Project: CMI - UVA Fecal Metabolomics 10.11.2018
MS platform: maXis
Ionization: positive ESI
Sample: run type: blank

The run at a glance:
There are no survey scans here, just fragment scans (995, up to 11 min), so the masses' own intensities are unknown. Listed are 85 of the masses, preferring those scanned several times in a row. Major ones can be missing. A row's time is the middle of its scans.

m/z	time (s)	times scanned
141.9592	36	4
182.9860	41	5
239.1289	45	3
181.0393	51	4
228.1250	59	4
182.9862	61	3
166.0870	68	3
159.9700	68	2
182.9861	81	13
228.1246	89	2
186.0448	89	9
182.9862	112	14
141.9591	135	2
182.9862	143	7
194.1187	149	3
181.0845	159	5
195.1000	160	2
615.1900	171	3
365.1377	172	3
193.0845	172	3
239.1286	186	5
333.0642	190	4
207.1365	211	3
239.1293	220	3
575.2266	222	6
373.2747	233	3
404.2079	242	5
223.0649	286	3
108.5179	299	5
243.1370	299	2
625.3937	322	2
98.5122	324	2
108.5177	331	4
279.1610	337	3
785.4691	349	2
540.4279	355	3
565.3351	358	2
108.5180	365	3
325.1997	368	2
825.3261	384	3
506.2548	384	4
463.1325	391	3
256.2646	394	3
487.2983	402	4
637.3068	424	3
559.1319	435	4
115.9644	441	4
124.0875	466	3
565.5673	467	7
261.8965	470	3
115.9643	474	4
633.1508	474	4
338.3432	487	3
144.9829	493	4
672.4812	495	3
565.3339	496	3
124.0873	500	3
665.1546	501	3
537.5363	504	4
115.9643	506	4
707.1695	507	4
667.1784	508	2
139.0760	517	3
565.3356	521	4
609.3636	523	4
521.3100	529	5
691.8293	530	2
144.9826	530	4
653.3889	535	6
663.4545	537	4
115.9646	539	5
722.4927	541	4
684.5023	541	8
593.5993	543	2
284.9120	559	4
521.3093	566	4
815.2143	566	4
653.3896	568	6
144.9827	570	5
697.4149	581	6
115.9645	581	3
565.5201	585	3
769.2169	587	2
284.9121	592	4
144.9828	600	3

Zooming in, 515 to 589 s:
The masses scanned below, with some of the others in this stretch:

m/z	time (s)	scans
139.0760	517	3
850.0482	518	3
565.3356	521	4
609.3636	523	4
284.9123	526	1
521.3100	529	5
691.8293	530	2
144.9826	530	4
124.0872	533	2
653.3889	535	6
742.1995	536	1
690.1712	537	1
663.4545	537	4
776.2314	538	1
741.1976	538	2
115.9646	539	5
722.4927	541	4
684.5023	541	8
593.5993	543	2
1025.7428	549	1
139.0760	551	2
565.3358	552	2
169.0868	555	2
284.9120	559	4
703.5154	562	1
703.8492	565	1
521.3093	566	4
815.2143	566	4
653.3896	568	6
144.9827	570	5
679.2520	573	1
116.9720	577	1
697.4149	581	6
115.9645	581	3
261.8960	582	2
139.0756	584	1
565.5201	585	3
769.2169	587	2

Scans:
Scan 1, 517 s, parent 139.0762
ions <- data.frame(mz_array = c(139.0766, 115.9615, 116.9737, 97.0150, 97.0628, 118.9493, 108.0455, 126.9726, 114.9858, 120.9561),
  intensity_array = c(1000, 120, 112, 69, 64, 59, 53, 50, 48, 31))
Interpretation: The ion is C8H11O2+. A better scan would help confirm this.

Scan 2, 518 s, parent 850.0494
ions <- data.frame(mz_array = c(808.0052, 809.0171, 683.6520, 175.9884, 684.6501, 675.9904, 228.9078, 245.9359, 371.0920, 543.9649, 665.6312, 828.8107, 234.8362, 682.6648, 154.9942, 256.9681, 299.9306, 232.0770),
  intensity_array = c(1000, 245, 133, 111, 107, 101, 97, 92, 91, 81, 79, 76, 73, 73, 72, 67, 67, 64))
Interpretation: Mass differences fit C3H6 to 808.0052.

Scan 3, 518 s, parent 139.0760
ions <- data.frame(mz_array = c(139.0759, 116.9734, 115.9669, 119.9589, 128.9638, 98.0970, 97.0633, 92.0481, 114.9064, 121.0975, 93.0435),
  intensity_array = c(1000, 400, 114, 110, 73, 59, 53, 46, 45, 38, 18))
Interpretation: Tentative composition C8H11O2+.

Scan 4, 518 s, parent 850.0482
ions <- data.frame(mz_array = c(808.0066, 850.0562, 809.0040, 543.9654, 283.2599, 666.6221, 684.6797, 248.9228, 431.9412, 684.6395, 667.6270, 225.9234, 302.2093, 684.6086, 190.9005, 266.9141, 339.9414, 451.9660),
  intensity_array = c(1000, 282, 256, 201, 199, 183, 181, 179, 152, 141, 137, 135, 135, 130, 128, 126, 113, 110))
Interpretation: No annotation.

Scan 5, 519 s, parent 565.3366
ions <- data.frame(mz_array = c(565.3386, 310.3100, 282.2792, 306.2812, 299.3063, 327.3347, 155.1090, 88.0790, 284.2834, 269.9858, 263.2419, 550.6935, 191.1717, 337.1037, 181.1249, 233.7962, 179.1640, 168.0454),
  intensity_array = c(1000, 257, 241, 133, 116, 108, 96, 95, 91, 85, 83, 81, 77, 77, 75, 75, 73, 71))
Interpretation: Unknown.

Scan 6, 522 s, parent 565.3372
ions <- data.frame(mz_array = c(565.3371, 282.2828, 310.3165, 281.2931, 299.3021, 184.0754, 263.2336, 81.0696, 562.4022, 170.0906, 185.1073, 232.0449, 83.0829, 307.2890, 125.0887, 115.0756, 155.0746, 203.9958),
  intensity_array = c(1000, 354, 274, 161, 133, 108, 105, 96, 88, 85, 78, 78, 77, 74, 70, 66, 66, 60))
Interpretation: Low-mass fragments fit 81.0696 C6H9+.

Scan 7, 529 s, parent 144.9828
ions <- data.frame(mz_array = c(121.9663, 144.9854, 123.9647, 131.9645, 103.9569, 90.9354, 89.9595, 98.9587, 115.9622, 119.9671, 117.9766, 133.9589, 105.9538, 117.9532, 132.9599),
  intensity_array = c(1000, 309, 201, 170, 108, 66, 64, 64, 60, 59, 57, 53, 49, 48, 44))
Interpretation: Likely inorganic or metal-containing ion. Confidence 0.80.

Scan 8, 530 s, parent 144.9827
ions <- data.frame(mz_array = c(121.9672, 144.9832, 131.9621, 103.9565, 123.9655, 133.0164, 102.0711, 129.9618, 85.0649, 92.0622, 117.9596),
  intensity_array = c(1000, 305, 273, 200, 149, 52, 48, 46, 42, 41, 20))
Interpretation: Reads as iron adduct ion (FeC3H7NO2+). A better scan would help confirm this. Confidence 0.93.

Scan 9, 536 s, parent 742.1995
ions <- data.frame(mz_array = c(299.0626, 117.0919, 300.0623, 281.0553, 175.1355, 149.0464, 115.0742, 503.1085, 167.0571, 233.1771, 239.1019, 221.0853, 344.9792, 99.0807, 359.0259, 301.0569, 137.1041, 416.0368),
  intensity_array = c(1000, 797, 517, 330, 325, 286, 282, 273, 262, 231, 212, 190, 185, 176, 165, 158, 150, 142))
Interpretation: Likely siloxane background ion. Confidence 0.95.

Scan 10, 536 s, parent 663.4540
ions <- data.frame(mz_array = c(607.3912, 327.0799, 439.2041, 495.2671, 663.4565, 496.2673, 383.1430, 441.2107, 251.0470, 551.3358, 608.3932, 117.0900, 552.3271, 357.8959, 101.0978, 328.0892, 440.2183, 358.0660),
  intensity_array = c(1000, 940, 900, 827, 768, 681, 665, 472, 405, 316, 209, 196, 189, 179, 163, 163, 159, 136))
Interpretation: Ion C42H64O4P+, likely [M+H]+ of C42H63O4P; structure open.

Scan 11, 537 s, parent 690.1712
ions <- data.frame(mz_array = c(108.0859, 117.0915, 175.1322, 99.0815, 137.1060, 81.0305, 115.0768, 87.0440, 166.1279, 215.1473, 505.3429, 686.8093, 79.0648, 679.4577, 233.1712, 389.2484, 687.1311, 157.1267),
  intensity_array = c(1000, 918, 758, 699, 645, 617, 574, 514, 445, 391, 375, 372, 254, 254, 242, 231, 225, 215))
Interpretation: Low-mass fragments fit 115.0768 C6H11O2+, 99.0815 C6H11O+, 87.0440 C4H7O2+.

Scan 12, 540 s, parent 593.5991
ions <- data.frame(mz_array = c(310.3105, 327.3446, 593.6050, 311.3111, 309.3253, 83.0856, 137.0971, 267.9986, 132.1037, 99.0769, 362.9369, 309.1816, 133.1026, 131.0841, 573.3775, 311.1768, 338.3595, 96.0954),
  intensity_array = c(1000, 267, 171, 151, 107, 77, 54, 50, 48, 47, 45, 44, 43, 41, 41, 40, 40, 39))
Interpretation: Ion C38H77N2O2+, likely [M+H]+ of C38H76N2O2; structure open. Confidence 0.73. Likely class: Fatty Acyls.
Chance of each structure for C38H76N2O2 [M+H]+:
0.38 CCCCCCCCCCCCCCCCCC(=O)NCCNC(=O)CCCCCCCCCCCCCCCCC
0.15 CC(C)CCCCCCCCCCCCCCC(=O)NCCNC(=O)CCCCCCCCCCCCCCC(C)C
0.47 none of these
Peak assignments:
83.0856: C6H11+
133.1026: C10H13+
137.0971: C9H13O+
309.3253: C20H41N2+
310.3105: C20H40NO+
593.6050: C38H77N2O2+ (precursor)

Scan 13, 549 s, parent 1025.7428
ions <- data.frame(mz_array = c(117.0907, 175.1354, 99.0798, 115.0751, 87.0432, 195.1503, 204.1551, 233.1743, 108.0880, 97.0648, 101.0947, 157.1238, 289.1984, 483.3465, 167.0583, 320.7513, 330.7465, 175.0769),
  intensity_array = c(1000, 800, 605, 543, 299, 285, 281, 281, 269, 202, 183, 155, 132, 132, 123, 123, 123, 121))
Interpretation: Low-mass fragments fit 157.1238 C9H17O2+, 87.0432 C4H7O2+.

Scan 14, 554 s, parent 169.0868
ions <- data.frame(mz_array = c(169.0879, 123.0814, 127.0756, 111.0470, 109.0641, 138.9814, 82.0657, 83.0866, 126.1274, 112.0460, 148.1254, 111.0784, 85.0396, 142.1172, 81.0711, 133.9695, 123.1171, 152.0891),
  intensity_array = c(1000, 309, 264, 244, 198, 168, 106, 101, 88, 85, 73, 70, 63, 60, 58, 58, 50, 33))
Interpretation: Mass differences fit C2H2O to 127.0756, CH2O2 to 123.0814, C3H2O3 to 83.0866. Low-mass fragments fit 123.0814 C8H11O+, 83.0866 C6H11+, 81.0711 C6H9+.

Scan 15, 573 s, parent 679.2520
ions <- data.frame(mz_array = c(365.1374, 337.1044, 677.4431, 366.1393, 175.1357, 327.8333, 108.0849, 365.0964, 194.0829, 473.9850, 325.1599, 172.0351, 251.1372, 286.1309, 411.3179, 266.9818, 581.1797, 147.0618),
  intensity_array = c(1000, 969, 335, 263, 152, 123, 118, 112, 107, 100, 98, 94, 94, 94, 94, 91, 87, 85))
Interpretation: Tentative composition C36H35N6O8+. A better scan would help confirm this. Confidence 0.74.
Peak assignments:
172.0351: C5H6N3O4+
175.1357: C12H17N+•
194.0829: C10H12NO3+

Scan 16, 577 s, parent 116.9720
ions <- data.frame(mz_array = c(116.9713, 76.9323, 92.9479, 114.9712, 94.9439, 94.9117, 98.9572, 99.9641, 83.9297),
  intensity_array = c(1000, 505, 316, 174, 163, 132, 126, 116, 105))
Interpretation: Tentative composition C2H3ClNaO2+.

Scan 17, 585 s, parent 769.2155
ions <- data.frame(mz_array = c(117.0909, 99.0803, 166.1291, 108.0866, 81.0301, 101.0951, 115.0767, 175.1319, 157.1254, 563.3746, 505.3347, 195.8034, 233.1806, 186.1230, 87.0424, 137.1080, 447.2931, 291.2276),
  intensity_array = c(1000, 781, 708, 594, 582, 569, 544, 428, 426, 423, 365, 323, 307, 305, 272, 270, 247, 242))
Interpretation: Low-mass fragments fit 137.1080 C8H13N2+, 115.0767 C6H11O2+.

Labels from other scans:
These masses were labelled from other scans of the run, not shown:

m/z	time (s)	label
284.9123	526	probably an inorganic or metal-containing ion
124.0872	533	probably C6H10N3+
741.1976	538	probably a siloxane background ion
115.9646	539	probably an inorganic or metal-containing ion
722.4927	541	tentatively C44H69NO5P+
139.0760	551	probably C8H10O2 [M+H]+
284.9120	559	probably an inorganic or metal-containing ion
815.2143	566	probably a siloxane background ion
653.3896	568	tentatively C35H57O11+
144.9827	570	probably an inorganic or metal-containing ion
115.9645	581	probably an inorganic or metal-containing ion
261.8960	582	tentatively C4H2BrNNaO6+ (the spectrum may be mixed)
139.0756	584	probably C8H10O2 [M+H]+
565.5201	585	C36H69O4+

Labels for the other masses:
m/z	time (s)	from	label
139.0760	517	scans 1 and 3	probably C8H11O2+
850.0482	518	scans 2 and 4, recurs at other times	unassigned (perhaps background, or a peak's tail)
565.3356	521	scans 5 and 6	unassigned
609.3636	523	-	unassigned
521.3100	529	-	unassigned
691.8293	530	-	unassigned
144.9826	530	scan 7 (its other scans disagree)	probably an inorganic or metal-containing ion
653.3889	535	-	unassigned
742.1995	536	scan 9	probably a siloxane background ion
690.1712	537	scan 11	unassigned
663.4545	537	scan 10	probably C42H63O4P [M+H]+
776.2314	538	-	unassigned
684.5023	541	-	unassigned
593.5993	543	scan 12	probably C38H76N2O2 [M+H]+
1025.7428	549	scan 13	unassigned
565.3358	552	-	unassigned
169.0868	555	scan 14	unassigned
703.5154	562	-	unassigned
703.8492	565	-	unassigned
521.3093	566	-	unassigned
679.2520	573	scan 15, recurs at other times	tentatively C36H35N6O8+ (perhaps background, or a peak's tail)
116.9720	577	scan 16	tentatively C2H3ClNaO2+
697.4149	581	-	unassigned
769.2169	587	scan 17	unassigned